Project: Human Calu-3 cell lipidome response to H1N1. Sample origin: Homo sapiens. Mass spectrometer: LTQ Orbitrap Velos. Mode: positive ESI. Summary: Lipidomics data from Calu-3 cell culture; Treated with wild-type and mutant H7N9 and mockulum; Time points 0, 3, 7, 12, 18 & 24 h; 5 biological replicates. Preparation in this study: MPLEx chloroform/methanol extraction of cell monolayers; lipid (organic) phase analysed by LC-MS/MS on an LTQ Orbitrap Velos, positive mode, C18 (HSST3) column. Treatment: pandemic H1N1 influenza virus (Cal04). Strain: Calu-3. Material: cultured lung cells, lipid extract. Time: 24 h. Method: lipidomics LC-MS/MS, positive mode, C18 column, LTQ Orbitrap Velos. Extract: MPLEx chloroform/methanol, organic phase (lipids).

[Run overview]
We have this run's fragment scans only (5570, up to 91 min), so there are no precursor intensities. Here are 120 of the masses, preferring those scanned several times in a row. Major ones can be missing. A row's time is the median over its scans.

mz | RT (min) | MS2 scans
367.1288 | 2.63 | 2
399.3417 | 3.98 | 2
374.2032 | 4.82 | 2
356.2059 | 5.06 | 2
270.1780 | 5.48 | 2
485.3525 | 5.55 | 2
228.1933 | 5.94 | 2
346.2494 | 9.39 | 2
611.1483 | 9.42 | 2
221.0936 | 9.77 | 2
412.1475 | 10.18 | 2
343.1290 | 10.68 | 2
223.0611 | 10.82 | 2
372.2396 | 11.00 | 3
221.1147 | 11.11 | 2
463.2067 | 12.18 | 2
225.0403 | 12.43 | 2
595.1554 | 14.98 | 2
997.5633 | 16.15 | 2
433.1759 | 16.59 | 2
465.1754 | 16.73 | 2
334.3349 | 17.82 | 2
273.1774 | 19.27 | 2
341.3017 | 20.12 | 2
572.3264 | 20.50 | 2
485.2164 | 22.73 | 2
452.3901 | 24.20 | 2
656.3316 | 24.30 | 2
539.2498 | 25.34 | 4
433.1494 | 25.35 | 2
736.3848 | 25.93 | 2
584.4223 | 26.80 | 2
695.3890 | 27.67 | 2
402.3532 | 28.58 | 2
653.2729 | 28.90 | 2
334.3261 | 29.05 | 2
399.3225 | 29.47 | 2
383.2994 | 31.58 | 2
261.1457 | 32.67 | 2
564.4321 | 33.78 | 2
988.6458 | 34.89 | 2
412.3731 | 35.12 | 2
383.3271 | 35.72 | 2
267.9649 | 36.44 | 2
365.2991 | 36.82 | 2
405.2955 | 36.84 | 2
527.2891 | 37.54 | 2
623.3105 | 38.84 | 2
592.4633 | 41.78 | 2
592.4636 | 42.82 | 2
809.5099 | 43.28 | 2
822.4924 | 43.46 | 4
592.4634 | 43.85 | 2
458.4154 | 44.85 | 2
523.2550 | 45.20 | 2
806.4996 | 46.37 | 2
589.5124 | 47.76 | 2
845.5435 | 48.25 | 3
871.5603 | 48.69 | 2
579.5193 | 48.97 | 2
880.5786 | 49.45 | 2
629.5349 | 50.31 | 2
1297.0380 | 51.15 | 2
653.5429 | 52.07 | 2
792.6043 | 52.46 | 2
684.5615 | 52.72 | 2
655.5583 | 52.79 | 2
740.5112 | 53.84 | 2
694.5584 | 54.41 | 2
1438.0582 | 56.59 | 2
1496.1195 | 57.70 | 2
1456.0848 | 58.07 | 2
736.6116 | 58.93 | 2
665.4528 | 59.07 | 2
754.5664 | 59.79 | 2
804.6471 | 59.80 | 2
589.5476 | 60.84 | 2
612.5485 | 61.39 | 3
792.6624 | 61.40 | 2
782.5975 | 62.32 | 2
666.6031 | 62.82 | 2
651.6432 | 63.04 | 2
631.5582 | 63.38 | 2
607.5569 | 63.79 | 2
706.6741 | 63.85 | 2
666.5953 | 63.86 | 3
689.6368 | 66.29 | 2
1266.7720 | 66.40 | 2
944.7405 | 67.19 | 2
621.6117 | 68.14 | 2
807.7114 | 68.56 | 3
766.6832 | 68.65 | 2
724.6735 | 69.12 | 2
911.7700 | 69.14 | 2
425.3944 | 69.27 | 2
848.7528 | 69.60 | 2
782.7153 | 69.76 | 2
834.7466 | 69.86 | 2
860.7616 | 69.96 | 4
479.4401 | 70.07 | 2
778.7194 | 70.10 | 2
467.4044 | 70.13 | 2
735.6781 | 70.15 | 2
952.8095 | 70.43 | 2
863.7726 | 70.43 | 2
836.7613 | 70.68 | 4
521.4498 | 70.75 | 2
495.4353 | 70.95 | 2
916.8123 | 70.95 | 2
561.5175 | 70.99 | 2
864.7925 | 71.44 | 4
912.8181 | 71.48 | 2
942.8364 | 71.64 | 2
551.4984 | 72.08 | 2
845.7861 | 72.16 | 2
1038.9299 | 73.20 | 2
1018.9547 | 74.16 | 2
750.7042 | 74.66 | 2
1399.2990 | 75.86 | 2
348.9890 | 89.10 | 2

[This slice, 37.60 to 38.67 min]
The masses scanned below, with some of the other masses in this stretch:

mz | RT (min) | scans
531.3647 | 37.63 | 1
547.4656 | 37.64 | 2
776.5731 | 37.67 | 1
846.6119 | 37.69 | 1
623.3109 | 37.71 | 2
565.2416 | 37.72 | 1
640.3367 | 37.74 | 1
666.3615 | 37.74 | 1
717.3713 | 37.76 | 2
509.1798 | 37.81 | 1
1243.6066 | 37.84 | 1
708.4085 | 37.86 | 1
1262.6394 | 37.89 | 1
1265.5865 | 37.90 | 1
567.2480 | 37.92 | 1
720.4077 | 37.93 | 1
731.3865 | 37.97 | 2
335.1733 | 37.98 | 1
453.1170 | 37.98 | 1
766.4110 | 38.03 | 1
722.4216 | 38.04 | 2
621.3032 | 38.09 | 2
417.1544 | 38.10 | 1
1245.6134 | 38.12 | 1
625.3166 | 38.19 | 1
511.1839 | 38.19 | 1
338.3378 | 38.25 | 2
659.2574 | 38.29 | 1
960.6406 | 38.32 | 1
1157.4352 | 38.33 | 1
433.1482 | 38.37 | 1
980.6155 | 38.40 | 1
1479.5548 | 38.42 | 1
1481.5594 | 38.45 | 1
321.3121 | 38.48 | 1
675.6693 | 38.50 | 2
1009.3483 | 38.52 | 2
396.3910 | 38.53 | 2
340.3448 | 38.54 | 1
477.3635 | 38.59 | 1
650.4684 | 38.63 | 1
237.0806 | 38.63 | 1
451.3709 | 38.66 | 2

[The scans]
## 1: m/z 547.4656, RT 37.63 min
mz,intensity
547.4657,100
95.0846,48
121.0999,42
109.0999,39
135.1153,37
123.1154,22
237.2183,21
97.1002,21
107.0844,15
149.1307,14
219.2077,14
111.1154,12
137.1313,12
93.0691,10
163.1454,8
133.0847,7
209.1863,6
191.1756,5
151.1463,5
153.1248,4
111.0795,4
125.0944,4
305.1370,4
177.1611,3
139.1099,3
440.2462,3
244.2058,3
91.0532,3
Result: Likely formula C35H64O5 ([M+H-H2O]+, ion C35H63O4+). Confidence 0.91. Likely class: Glycerolipids.
Annotated peaks:
  91.0532 C7H7+
  93.0691 C7H9+
  95.0846 C7H11+
  97.1002 C7H13+
  107.0844 C8H11+
  109.0999 C8H13+
  111.0795 C7H11O+
  111.1154 C8H15+
  121.0999 C9H13+
  123.1154 C9H15+
  125.0944 C8H13O+
  135.1153 C10H15+
  137.1313 C10H17+
  139.1099 C9H15O+
  149.1307 C11H17+
  151.1463 C11H19+
  153.1248 C10H17O+
  163.1454 C12H19+
  177.1611 C13H21+
  219.2077 C16H27+
  237.2183 C16H29O+
  547.4657 precursor

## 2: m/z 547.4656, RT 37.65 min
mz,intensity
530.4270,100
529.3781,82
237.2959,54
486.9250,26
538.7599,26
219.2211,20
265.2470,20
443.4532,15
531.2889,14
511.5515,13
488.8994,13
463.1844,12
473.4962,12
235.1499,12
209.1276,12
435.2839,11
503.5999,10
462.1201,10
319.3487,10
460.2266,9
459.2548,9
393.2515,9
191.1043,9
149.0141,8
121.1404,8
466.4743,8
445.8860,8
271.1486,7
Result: The ion is C35H63O4+. This scan alone may not settle the call. Some main peaks are unassigned, so the spectrum may be mixed.

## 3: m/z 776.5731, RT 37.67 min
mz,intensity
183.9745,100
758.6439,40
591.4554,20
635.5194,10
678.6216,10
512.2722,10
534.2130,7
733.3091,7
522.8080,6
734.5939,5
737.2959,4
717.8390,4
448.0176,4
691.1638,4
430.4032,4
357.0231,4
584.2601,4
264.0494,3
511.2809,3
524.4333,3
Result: Best ion formula, uncertain: C42H83NO9P+. This ion alone may not settle the call. Confidence 0.51.
Annotated peaks:
  635.5194 C39H71O6+

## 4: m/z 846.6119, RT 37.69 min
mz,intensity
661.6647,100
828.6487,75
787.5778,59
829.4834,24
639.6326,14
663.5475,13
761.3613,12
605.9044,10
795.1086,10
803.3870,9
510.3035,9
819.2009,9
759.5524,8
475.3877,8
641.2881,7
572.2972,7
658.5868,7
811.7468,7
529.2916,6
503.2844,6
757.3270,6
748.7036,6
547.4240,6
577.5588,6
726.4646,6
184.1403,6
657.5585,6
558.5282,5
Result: Best ion formula, uncertain: C46H86NO12+. What was isolated is the M+2 isotope of that ion.

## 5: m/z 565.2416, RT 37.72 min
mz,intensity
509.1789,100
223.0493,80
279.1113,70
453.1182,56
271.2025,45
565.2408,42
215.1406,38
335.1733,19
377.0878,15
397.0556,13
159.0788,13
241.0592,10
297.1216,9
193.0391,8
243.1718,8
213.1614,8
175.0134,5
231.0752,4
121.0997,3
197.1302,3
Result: Best ion formula, uncertain: C29H43O7P2+. Confidence 0.58.
Annotated peaks:
  159.0788 C11H11O+
  175.0134 C6H8O4P+
  213.1614 C16H21+
  215.1406 C15H19O+
  223.0493 C11H12O3P+
  241.0592 C11H14O4P+
  243.1718 C17H23O+
  271.2025 C19H27O+
  279.1113 C15H20O3P+
  297.1216 C15H22O4P+
  335.1733 C19H28O3P+
  377.0878 C15H23O7P2+
  397.0556 C17H19O7P2+
  453.1182 C21H27O7P2+
  509.1789 C25H35O7P2+ (C4H8 lost)
  565.2408 precursor

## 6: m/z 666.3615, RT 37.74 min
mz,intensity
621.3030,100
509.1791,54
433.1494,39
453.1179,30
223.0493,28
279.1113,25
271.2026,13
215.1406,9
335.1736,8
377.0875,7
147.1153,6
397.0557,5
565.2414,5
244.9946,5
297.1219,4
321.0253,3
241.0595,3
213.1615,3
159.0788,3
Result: Losses from the precursor: C2H7N to 621.3030. By mass alone: 147.1153 C11H15+. Formula candidates: C35H58NO7P2+ 0.42. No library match.

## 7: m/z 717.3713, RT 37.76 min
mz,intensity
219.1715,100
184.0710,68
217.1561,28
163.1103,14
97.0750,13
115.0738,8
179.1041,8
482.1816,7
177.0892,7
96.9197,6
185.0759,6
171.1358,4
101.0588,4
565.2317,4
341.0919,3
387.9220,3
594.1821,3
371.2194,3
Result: By mass alone: 163.1103 C11H15O+, 115.0738 C6H11O2+, 97.0750 C5H9N2+. No formula scored well. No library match.

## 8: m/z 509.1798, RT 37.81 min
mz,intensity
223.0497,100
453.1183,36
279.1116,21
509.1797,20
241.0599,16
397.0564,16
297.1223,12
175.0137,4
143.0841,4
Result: Likely metal adduct ion. Confidence 0.66.

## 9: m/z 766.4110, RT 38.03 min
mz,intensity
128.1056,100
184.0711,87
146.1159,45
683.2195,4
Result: By mass alone: 146.1159 C7H16NO2+, 128.1056 C7H14NO+. No formula scored well. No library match.

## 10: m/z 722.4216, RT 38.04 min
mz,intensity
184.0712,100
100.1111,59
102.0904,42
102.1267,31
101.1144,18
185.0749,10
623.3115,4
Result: By mass alone: 102.1267 C6H16N+, 102.0904 C5H12NO+, 100.1111 C6H14N+. No formula scored well. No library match.

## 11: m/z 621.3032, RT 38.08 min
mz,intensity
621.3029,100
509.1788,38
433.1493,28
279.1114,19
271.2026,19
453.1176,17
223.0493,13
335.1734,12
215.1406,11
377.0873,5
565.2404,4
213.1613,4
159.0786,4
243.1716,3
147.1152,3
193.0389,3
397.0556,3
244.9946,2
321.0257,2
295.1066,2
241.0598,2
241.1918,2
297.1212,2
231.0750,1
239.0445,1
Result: Likely formula C33H50O7P2 ([M+H]+, ion C33H51O7P2+). Confidence 0.96. Likely class: Benzene and substituted derivatives.
Annotated peaks:
  147.1152 C11H15+
  159.0786 C11H11O+
  213.1613 C16H21+
  215.1406 C15H19O+
  223.0493 C11H12O3P+
  241.0598 C11H14O4P+
  241.1918 C18H25+
  243.1716 C17H23O+
  244.9946 C5H11O7P2+
  271.2026 C19H27O+
  279.1114 C15H20O3P+
  295.1066 C15H20O4P+
  297.1212 C15H22O4P+
  321.0257 C11H15O7P2+
  335.1734 C19H28O3P+
  377.0873 C15H23O7P2+
  397.0556 C17H19O7P2+
  433.1493 C19H31O7P2+
  453.1176 C21H27O7P2+
  509.1788 C25H35O7P2+
  565.2404 C29H43O7P2+ (C4H8 lost)
  621.3029 precursor

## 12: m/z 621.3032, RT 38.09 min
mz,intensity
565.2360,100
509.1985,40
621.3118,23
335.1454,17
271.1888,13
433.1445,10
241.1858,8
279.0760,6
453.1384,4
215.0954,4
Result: The ion is C33H51O7P2+. This scan alone may not settle the call. Some main peaks are unassigned, so the spectrum may be mixed.

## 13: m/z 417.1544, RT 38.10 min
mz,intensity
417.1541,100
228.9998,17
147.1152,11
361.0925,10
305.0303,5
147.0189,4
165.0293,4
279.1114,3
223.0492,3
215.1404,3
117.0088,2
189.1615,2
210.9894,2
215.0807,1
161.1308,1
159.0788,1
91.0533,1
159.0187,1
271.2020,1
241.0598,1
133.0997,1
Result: [M+H]+ of C19H30O6P2; a weak lead is CC(C)(C)c1ccc(OP2OCC3(COP(O)OC3)CO2)c(C(C)(C)C)c1 or something close to it. Confidence 0.51.
Annotated peaks:
  91.0533 C7H7+
  147.0189 C5H8O3P+
  147.1152 C11H15+
  159.0187 C6H8O3P+
  159.0788 C11H11O+
  161.1308 C12H17+
  189.1615 C14H21+
  210.9894 C5H9O5P2+
  215.0807 C10H16O3P+
  215.1404 C15H19O+
  223.0492 C11H12O3P+
  228.9998 C5H11O6P2+
  279.1114 C15H20O3P+
  305.0303 C11H15O6P2+
  361.0925 C15H23O6P2+ (C4H8 lost)
  417.1541 precursor
Candidates for C19H30O6P2 [M+H]+, with the chance of each:
  CC(C)(C)c1ccc(OP2OCC3(COP(O)OC3)CO2)c(C(C)(C)C)c1 0.35
  other 0.65

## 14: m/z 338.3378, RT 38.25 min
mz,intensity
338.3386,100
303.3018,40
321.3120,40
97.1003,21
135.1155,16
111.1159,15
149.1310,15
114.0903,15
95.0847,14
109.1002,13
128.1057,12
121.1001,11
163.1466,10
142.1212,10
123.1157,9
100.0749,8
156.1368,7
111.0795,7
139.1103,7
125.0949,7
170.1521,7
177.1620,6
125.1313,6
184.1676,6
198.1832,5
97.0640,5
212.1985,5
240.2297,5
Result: Likely formula C22H43NO ([M+H]+, ion C22H44NO+). Confidence 0.97. Likely class: Fatty Acyls.
Annotated peaks:
  95.0847 C7H11+
  97.0640 C6H9O+
  97.1003 C7H13+
  100.0749 C5H10NO+
  109.1002 C8H13+
  111.0795 C7H11O+
  111.1159 C8H15+
  114.0903 C6H12NO+
  121.1001 C9H13+
  123.1157 C9H15+
  125.0949 C8H13O+
  125.1313 C9H17+
  128.1057 C7H14NO+
  135.1155 C10H15+
  139.1103 C9H15O+
  142.1212 C8H16NO+
  149.1310 C11H17+
  156.1368 C9H18NO+
  163.1466 C12H19+
  170.1521 C10H20NO+
  177.1620 C13H21+
  184.1676 C11H22NO+
  198.1832 C12H24NO+
  212.1985 C13H26NO+
  240.2297 C15H30NO+ (C7H14 lost)
  303.3018 C22H39+ (H2O + NH3 lost)
  321.3120 C22H41O+ (NH3 lost)
  338.3386 precursor

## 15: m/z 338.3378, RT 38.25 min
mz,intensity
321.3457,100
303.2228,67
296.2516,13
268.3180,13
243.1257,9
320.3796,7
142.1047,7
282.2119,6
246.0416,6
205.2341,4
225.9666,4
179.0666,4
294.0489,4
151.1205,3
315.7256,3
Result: The ion is C22H44NO+. This scan alone may not settle the call. Some main peaks are unassigned, so the spectrum may be mixed.

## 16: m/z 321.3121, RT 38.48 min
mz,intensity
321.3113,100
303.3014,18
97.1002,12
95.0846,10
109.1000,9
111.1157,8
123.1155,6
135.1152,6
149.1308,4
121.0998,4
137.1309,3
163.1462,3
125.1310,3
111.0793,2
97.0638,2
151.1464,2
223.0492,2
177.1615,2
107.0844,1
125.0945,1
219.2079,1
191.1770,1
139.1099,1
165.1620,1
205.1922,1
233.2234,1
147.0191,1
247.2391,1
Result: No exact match. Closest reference: Lactobacillic acid, CCCCCCC1CC1CCCCCCCCCC(=O)O ([M+H-H2O]+ 279.2682), shifted by +42.0470 (+C3H6). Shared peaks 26, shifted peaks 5. That gives C22H41O+.
Annotated peaks:
  95.0846 C7H11+
  97.0638 C6H9O+
  97.1002 C7H13+
  107.0844 C8H11+
  109.1000 C8H13+
  111.0793 C7H11O+
  111.1157 C8H15+
  121.0998 C9H13+
  123.1155 C9H15+
  125.0945 C8H13O+
  125.1310 C9H17+
  135.1152 C10H15+
  137.1309 C10H17+
  139.1099 C9H15O+
  149.1308 C11H17+
  151.1464 C11H19+
  163.1462 C12H19+
  165.1620 C12H21+
  177.1615 C13H21+
  191.1770 C14H23+
  205.1922 C15H25+
  219.2079 C16H27+
  233.2234 C17H29+ (C5H12O lost)
  247.2391 C18H31+ (C4H10O lost)
  303.3014 C22H39+ (H2O lost)
  321.3113 precursor

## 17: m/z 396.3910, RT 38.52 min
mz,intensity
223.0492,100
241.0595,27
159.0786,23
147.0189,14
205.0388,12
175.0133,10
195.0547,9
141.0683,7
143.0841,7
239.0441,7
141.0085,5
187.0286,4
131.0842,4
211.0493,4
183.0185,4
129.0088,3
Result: By mass alone: 143.0841 C11H11+, 141.0683 C11H9+. No formula scored well. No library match.

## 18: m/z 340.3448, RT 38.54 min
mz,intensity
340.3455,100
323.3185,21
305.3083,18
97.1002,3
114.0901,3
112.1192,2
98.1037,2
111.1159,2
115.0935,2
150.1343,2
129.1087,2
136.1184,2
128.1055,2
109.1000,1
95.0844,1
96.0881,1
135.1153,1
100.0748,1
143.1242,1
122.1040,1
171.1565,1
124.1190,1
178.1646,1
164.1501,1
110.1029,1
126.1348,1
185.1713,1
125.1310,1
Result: Losses from the precursor: NH3 to 323.3185, H2O + NH3 to 305.3083. By mass alone: 135.1153 C10H15+, 128.1055 C7H14NO+, 114.0901 C6H12NO+, 111.1159 C8H15+, 109.1000 C8H13+, 100.0748 C5H10NO+, 97.1002 C7H13+, 95.0844 C7H11+. No formula scored well. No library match.

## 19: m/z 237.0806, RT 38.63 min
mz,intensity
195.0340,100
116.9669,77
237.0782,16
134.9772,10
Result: Likely inorganic or metal-containing ion. Confidence 0.93.

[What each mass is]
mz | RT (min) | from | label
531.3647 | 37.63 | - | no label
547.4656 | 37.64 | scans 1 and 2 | probably C35H64O5 [M+H-H2O]+
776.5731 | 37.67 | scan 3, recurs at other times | tentatively C42H83NO9P+ (perhaps background, or a peak's tail)
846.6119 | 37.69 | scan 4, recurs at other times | perhaps an isotope peak of C46H86NO12+ (perhaps background, or a peak's tail)
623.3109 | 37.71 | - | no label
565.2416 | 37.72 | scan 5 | tentatively C29H43O7P2+
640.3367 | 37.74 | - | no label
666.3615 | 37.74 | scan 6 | no label
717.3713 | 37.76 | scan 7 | no label
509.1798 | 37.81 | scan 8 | probably a metal adduct ion
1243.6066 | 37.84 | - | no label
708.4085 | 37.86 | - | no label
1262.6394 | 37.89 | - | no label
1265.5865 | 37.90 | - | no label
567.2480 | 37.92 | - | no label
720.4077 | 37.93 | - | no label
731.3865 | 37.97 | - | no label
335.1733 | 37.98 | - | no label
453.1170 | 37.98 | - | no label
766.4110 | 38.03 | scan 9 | no label
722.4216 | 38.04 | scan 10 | no label
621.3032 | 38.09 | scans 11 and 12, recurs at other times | probably C33H50O7P2 [M+H]+ (perhaps background, or a peak's tail)
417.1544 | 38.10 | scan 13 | tentatively CC(C)(C)c1ccc(OP2OCC3(COP(O)OC3)CO2)c(C(C)(C)C)c1 or an isomer, C19H30O6P2 [M+H]+, usually a lab contaminant
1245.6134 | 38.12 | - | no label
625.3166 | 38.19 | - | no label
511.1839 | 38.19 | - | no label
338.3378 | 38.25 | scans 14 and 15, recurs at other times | probably C22H43NO [M+H]+ (perhaps background, or a peak's tail)
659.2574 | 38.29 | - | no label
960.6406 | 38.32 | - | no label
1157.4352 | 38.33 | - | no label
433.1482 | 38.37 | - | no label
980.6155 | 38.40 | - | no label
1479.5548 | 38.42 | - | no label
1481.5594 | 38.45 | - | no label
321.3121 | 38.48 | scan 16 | C22H41O+
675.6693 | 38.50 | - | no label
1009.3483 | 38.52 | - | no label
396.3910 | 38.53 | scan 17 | no label
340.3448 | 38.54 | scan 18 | no label
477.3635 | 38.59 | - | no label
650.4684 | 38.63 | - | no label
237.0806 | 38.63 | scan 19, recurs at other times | probably an inorganic or metal-containing ion (perhaps background, or a peak's tail)
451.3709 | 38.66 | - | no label